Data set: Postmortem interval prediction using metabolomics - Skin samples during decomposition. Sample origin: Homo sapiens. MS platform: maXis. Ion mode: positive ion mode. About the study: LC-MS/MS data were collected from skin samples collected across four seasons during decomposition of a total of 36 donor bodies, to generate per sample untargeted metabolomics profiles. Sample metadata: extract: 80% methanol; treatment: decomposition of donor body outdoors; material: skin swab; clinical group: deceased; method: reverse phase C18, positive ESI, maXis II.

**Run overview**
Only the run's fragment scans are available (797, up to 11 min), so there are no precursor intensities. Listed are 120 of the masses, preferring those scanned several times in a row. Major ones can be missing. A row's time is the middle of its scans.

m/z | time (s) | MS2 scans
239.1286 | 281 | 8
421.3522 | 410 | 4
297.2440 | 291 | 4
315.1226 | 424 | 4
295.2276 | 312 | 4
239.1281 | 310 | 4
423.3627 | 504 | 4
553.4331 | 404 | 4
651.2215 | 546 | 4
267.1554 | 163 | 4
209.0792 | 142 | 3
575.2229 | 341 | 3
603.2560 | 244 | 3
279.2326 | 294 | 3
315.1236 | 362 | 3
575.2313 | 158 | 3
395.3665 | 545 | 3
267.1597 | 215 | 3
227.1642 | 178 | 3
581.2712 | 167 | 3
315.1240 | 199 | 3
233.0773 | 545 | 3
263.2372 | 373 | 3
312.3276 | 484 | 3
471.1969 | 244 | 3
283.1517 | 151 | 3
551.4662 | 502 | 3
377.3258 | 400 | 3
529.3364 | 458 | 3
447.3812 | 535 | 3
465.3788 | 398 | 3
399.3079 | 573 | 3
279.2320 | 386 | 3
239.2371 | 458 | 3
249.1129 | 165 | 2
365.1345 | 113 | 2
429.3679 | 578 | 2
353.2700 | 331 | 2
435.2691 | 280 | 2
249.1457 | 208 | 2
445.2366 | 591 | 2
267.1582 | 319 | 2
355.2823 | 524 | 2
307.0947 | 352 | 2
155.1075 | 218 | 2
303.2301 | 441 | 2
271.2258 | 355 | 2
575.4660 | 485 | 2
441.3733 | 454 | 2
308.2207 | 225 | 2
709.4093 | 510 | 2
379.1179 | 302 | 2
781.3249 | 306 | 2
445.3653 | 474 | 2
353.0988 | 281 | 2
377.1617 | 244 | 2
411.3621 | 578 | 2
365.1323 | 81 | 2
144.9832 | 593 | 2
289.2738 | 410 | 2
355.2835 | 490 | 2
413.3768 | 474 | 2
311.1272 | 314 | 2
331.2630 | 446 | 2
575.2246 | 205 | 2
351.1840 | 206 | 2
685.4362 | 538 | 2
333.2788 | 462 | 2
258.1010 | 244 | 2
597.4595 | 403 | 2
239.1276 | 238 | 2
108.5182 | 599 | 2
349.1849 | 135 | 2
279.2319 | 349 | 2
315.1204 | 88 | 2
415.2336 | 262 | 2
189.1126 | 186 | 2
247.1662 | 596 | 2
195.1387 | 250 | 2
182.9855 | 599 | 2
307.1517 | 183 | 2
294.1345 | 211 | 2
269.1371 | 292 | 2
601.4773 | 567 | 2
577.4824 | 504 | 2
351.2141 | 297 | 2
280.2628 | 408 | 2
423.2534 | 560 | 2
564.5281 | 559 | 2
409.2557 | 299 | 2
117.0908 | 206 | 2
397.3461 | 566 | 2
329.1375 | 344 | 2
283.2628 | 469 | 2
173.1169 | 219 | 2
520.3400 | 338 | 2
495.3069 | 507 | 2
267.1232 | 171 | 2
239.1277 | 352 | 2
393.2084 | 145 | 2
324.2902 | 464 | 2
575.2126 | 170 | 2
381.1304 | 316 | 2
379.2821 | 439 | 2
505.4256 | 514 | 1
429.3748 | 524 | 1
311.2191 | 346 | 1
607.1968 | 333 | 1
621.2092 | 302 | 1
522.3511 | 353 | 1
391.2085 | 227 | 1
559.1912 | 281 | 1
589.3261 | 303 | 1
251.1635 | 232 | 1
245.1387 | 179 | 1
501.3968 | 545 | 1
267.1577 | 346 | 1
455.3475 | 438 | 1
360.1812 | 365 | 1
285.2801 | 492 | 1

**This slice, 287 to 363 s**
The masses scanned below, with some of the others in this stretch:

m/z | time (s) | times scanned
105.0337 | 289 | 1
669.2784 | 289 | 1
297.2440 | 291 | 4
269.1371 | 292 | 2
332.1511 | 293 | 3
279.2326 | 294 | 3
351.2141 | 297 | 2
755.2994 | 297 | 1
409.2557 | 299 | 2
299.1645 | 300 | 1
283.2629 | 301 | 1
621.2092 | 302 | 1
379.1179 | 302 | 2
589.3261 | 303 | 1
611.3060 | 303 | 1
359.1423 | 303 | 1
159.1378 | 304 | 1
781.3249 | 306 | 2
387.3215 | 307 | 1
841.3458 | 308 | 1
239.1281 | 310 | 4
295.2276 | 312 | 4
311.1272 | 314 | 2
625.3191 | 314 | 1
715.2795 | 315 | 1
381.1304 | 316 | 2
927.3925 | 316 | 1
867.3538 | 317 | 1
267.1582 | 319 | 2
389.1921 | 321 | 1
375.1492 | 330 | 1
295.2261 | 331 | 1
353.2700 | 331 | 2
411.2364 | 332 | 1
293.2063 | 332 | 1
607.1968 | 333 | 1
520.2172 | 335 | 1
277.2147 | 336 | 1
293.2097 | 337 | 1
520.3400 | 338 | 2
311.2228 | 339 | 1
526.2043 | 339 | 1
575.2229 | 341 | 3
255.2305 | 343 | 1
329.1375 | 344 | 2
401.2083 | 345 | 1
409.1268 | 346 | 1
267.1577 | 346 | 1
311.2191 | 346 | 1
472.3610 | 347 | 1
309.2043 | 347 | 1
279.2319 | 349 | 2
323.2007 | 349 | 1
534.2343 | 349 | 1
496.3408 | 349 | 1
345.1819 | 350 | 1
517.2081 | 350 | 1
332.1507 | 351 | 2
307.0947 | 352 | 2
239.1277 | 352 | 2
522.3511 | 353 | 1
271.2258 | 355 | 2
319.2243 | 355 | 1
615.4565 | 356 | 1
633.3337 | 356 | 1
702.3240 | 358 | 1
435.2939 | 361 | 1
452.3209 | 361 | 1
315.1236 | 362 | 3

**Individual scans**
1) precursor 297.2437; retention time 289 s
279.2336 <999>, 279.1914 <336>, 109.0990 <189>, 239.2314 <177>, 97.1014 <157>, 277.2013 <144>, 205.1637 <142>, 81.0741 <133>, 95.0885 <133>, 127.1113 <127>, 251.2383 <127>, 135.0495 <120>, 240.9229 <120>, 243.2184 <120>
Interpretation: Best ion formula, uncertain: C18H33O3+. Much of the strong signal is not assigned to this ion.

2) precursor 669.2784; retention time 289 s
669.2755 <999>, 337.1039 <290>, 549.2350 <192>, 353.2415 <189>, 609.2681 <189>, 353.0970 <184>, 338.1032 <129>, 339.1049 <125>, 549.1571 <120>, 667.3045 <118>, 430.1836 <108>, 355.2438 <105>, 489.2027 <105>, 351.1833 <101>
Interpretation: Formula candidates: C36H40F3N2O7+, score 0.86. Top candidate: [M+H]+ of C36H39F3N2O7. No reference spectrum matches.

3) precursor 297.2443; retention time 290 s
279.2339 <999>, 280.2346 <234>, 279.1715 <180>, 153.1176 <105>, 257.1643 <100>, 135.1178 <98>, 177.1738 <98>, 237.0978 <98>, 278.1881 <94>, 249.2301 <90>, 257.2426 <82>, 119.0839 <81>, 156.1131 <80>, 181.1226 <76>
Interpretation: C18H33O3+; most likely C18H32O3 as [M+H]+. No structure assigned. This scan alone may not settle the call.
Assigned peaks: 119.0839 = C9H11+ | 135.1178 = C10H15+ (C8H18O3 lost) | 181.1226 = C11H17O2+ (C7H16O lost) | 279.2339 = C18H31O2+ (H2O lost)

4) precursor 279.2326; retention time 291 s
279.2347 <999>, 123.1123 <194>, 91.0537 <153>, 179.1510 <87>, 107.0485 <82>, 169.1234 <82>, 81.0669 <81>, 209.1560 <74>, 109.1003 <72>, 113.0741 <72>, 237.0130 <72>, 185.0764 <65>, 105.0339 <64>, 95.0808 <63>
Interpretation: Ion formula C18H31O2+; adduct and structure open. This scan alone may not settle the call.

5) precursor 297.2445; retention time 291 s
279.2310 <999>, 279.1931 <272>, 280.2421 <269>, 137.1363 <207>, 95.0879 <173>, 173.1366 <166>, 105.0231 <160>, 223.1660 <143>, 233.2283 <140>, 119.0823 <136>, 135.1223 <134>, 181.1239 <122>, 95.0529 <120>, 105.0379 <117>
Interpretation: Best ion formula, uncertain: C18H33O3+. Much of the strong signal is not assigned to this ion.

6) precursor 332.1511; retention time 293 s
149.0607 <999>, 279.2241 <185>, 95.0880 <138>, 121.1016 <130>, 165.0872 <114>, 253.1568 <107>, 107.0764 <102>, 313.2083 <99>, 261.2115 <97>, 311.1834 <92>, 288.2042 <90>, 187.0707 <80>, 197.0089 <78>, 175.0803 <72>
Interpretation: Ion formula C18H22NO5+; adduct and structure open. This scan alone may not settle the call.
Assigned peaks: 121.1016 = C9H13+ | 149.0607 = C9H9O2+ (C9H13NO3 lost)

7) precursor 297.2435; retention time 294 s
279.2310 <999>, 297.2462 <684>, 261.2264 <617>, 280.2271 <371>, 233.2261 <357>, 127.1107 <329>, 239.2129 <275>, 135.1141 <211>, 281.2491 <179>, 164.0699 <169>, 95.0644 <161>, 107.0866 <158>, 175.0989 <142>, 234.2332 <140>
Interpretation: Best ion formula, uncertain: C18H33O3+.

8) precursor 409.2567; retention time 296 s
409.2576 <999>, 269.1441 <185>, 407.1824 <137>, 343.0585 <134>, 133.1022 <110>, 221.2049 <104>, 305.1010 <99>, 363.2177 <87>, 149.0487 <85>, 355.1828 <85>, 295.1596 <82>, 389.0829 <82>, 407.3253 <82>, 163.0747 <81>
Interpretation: Mass differences fit C2H6O to 363.2177. Formula: undetermined. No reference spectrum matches.

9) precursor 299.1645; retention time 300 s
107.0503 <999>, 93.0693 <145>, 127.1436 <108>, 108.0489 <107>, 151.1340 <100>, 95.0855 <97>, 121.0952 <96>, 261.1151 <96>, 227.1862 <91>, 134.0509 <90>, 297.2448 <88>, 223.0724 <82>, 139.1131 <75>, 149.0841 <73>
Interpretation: C19H23O3+; most likely C19H22O3 as [M+H]+. No structure assigned.
Assigned peaks: 93.0693 = C7H9+ | 95.0855 = C7H11+ | 107.0503 = C7H7O+ (C12H16O2 lost) | 139.1131 = C9H15O+ (C10H8O2 lost)

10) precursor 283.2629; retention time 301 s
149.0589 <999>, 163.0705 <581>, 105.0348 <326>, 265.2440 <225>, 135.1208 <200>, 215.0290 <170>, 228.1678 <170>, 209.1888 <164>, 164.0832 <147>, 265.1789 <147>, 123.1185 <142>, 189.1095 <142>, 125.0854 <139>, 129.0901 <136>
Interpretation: Best ion formula, uncertain: C18H35O2+. Much of the strong signal is not assigned to this ion.

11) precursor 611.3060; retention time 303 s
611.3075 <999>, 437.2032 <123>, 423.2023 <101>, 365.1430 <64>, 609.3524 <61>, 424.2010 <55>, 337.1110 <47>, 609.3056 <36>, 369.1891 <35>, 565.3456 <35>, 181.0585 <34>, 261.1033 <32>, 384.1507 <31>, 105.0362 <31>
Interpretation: Best ion formula, uncertain: C29H48NaO12+.

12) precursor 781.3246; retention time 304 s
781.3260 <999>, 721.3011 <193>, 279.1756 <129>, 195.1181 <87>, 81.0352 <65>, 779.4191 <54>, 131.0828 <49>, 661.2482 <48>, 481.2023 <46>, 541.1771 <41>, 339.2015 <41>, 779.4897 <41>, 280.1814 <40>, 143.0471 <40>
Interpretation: Mass differences fit C2H4O2 to 721.3011. Fragments with one fitting formula: 81.0352 C5H5O+. Formula: undetermined. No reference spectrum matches.

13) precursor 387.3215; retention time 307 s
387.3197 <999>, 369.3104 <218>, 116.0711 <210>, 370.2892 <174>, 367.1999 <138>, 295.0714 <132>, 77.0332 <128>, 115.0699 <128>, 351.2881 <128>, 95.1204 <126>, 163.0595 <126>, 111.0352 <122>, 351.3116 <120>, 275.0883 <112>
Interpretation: Mass differences fit H2O to 369.3104. Fragments with one fitting formula: 116.0711 C5H10NO2+. Formula: undetermined. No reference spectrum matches.

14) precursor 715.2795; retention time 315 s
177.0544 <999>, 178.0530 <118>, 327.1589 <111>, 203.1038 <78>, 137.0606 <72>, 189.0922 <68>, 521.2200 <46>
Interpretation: Likely COc1cc(C=CC(=O)OCC(Cc2ccc(O)c(OC)c2)C(COC(=O)C=Cc2ccc(O)c(OC)c2)Cc2ccc(O)c(OC)c2)ccc1O (C40H42O12, [M+H]+). Likely class: Dibenzylbutane lignans.
Ranked candidates for C40H42O12 [M+H]+: COc1cc(C=CC(=O)OCC(Cc2ccc(O)c(OC)c2)C(COC(=O)C=Cc2ccc(O)c(OC)c2)Cc2ccc(O)c(OC)c2)ccc1O, p=0.70 | COc1ccc(C=CC(=O)OCC(Cc2ccc(O)c(OC)c2)C(COC(=O)C=Cc2ccc(O)c(OC)c2)Cc2ccc(O)c(OC)c2)cc1O, p=0.04 | not listed, p=0.26
Assigned peaks: 137.0606 = C8H9O2+ (piece *Cc1ccc(O)c(OC)c1) | 177.0544 = C10H9O3+ feruloyl acylium | 189.0922 = C12H13O2+ | 327.1589 = C20H23O4+ | 521.2200 = C30H33O8+ (C10H10O4 lost)

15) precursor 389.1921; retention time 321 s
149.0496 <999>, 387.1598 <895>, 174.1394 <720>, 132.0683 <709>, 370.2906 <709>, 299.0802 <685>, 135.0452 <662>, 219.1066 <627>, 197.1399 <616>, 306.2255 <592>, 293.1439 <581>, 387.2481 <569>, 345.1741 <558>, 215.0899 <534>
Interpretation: Best ion formula, uncertain: C20H30NaO6+. This scan alone may not settle the call.

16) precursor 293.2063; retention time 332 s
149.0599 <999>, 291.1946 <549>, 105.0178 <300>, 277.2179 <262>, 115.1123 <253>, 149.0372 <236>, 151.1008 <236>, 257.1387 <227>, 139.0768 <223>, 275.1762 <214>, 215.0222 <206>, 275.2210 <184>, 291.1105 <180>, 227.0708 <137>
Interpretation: Fragments with one fitting formula: 105.0178 C3H5O4+. Formula candidates: C13H29N2O5+, score 0.18. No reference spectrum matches.

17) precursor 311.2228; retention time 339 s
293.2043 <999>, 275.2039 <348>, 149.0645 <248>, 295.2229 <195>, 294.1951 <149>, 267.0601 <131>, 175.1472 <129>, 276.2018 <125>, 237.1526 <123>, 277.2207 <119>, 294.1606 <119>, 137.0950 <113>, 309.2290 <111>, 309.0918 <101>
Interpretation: Ion formula C18H31O4+; adduct and structure open. This scan alone may not settle the call. Much of the strong signal is not assigned to this ion.

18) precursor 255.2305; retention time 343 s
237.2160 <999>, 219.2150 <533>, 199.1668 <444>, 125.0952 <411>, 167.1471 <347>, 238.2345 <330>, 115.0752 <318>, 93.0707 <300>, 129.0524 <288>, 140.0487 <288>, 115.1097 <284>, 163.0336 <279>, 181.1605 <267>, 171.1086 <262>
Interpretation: Mass differences fit C4H8 to 199.1668. Formula: undetermined. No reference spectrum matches.

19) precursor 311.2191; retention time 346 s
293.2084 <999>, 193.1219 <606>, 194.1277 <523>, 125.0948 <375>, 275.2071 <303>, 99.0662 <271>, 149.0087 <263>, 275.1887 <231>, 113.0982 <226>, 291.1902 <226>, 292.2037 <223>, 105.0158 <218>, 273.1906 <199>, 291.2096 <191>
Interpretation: Ion formula C18H31O4+; adduct and structure open. This scan alone may not settle the call. Much of the strong signal is not assigned to this ion.

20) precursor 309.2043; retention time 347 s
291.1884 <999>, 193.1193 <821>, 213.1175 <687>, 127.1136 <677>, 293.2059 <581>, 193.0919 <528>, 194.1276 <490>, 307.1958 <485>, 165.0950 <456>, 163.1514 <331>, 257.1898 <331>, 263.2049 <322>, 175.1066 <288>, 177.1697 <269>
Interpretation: Ion formula C18H29O4+; adduct and structure open. This scan alone may not settle the call. Much of the strong signal is not assigned to this ion.

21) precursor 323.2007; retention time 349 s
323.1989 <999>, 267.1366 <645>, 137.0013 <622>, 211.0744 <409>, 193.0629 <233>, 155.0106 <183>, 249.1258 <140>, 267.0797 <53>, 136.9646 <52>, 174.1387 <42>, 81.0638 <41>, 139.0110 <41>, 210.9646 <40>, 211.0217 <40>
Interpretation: Tentatively butyl 3-dibutoxyphosphorylpropanoate, CCCCOC(=O)CCP(=O)(OCCCC)OCCCC (C15H31O5P, [M+H]+). Likely class: Organic phosphonic acids and derivatives.
Ranked candidates for C15H31O5P [M+H]+: butyl 3-dibutoxyphosphorylpropanoate, CCCCOC(=O)CCP(=O)(OCCCC)OCCCC, p=0.67 | not listed, p=0.33
Assigned peaks: 137.0013 = C3H6O4P+ (C12H26O lost) | 155.0106 = C3H8O5P+ (C12H24 lost) | 193.0629 = C7H14O4P+ (C8H18O lost) | 211.0744 = C7H16O5P+ (C8H16 lost) | 249.1258 = C11H22O4P+ (C4H10O lost) | 267.1366 = C11H24O5P+ (C4H8 lost) | 323.1989 = precursor

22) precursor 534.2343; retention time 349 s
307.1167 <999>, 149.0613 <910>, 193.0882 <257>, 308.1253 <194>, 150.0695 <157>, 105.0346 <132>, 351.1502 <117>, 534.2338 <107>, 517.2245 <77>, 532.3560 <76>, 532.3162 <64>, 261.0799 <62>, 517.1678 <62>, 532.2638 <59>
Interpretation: Ion formula C27H36NO10+; adduct and structure open. Likely class: Benzene and substituted derivatives. This scan alone may not settle the call.
Assigned peaks: 105.0346 = C7H5O+ | 149.0613 = C9H9O2+ | 261.0799 = C7H17O10+ | 307.1167 = C16H19O6+ | 534.2338 = precursor

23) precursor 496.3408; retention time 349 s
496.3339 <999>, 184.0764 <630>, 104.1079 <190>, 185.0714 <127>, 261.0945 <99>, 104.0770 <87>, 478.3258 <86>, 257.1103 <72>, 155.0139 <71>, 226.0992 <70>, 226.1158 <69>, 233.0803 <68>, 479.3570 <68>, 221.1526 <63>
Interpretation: Fragments with one fitting formula: 104.1079 C5H14NO+. Formula candidates: C24H51NO7P+, score 0.13. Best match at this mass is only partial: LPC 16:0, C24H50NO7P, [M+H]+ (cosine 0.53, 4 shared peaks).

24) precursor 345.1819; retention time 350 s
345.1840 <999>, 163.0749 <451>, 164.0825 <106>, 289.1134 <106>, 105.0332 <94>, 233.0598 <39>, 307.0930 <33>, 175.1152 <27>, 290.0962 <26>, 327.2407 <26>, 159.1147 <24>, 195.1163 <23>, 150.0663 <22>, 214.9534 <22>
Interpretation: Comes out with scan 21, and the two masses fit one molecule, C15H31O5P, as [M+H]+ there and [M+Na]+ here. Going by this scan only: C19H25N2O4+; most likely C19H24N2O4 as [M+H]+. No structure assigned. This scan alone may not settle the call.
Assigned peaks: 105.0332 = C7H5O+ | 163.0749 = C10H11O2+ (C9H14N2O2 lost) | 195.1163 = C15H15+ (C4H10N2O4 lost) | 345.1840 = precursor

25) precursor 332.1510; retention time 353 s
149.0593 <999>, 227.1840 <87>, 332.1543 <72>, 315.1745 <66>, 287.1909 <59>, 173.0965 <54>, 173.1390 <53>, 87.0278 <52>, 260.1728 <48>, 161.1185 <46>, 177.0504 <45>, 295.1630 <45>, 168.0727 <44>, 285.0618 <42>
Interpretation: Ion formula C18H22NO5+; adduct and structure open. This scan alone may not settle the call.
Assigned peaks: 149.0593 = C9H9O2+ (C9H13NO3 lost) | 161.1185 = C8H17O3+ (C10H5NO2 lost) | 173.0965 = C12H13O+ (C6H9NO4 lost)

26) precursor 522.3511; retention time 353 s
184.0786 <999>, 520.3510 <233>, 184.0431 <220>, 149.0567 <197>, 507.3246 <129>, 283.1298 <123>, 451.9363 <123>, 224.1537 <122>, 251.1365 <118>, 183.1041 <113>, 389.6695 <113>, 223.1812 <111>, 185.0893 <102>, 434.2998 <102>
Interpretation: Ion formula C26H53NO7P+; adduct and structure open. This scan alone may not settle the call. Much of the strong signal is not assigned to this ion.

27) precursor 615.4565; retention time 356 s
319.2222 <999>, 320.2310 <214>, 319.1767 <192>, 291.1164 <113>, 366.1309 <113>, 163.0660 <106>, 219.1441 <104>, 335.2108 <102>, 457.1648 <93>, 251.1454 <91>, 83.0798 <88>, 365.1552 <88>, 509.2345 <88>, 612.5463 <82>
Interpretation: Ion formula C36H64NaO6+; adduct and structure open. This scan alone may not settle the call.
Assigned peaks: 251.1454 = C18H19O+ | 319.2222 = C18H32NaO3+

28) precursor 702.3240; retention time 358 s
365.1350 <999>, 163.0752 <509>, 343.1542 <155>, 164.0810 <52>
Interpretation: Tentatively Di(propylene glycol) dibenzoate, CC(COCC(C)OC(=O)c1ccccc1)OC(=O)c1ccccc1 (C20H22O5, [2M+NH4]+). Likely class: Benzene and substituted derivatives. Another ion of the same compound would help confirm this.
Assigned peaks: 163.0752 = C10H11O2+ | 343.1542 = C20H23O5+

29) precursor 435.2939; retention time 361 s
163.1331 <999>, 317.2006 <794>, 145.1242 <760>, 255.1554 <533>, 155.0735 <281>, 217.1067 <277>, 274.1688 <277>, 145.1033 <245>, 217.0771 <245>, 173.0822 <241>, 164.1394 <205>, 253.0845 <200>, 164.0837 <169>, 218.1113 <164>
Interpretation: Tentatively Bis[2-(2-butoxyethoxy)ethyl] hexandioate, CCCCOCCOCCOC(=O)CCCCC(=O)OCCOCCOCCCC or a related isomer (C22H42O8, [M+H]+). Much of the strong signal is not assigned to this ion.

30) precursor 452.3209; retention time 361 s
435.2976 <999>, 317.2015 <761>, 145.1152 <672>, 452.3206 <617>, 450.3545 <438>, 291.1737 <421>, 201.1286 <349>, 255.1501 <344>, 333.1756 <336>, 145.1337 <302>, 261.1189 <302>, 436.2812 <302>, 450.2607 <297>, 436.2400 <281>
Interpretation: Appears at about the same time as scan 29, and the two masses fit one molecule, C22H42O8, as [M+H]+ there and [M+NH4]+ here. So this ion is probably C22H46NO8+.

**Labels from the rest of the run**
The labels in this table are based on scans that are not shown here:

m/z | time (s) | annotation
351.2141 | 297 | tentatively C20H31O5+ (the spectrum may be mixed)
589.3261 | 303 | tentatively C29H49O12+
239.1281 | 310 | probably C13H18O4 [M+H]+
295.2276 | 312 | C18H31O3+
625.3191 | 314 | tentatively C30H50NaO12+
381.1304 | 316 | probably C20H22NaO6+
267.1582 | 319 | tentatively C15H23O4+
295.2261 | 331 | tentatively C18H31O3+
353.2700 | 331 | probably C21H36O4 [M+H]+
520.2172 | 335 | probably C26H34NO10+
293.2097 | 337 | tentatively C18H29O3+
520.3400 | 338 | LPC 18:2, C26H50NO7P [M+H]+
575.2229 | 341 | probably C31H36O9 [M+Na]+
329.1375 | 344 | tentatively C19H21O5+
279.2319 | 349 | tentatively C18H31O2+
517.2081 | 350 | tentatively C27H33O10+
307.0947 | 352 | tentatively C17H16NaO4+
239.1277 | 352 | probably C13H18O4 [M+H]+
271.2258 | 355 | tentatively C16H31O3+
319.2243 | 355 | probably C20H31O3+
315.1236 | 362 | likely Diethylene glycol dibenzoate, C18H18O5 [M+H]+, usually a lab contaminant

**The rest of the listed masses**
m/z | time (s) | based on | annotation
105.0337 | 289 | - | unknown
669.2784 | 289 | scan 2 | unknown
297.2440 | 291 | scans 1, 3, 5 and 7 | probably C18H32O3 [M+H]+
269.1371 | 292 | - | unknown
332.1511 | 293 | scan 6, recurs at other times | probably C18H22NO5+ (perhaps background, or a peak's tail)
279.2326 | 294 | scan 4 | probably C18H31O2+
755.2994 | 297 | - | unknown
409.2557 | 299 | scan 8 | unknown
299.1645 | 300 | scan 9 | probably C19H22O3 [M+H]+
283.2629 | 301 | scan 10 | tentatively C18H35O2+ (the spectrum may be mixed)
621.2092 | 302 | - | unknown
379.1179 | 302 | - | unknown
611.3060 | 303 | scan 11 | tentatively C29H48NaO12+
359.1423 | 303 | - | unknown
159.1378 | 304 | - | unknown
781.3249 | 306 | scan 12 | unknown
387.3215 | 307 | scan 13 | unknown
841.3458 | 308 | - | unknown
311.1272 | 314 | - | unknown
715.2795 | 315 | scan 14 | likely COc1cc(C=CC(=O)OCC(Cc2ccc(O)c(OC)c2)C(COC(=O)C=Cc2ccc(O)c(OC)c2)Cc2ccc(O)c(OC)c2)ccc1O, C40H42O12 [M+H]+
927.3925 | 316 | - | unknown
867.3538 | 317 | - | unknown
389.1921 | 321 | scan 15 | tentatively C20H30NaO6+
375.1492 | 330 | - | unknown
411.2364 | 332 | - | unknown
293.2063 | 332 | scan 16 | unknown
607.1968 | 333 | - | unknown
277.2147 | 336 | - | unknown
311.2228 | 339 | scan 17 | probably C18H31O4+ (the spectrum may be mixed)
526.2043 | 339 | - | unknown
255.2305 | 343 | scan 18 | unknown
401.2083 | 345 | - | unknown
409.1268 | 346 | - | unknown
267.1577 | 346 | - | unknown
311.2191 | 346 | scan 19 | probably C18H31O4+ (the spectrum may be mixed)
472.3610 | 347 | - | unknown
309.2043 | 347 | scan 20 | probably C18H29O4+ (the spectrum may be mixed)
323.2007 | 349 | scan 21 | tentatively butyl 3-dibutoxyphosphorylpropanoate, C15H31O5P [M+H]+, usually a lab contaminant
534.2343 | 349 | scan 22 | probably C27H36NO10+
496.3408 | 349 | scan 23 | unknown
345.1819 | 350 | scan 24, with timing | probably C19H24N2O4 [M+H]+, though it may just be [M+Na]+ of the molecule that gives 323.2007 (tentatively butyl 3-dibutoxyphosphorylpropanoate), usually a lab contaminant
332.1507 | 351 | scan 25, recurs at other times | probably C18H22NO5+ (perhaps background, or a peak's tail)
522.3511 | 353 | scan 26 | probably C26H53NO7P+ (the spectrum may be mixed)
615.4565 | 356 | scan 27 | probably C36H64NaO6+
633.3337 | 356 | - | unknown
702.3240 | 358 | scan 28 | tentatively Di(propylene glycol) dibenzoate, C20H22O5 [2M+NH4]+, usually a lab contaminant
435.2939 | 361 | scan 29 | tentatively Bis[2-(2-butoxyethoxy)ethyl] hexandioate or an isomer, C22H42O8 [M+H]+ (the spectrum may be mixed), usually a lab contaminant
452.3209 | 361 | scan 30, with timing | probably [M+NH4]+ of the molecule that gives 435.2939 (tentatively Bis[2-(2-butoxyethoxy)ethyl] hexandioate or an isomer), usually a lab contaminant

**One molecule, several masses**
- At 361 s, 2 masses probably come from one molecule, tentatively Bis[2-(2-butoxyethoxy)ethyl] hexandioate or an isomer (C22H42O8), usually a lab contaminant: 435.2939 [M+H]+ and 452.3209 [M+NH4]+.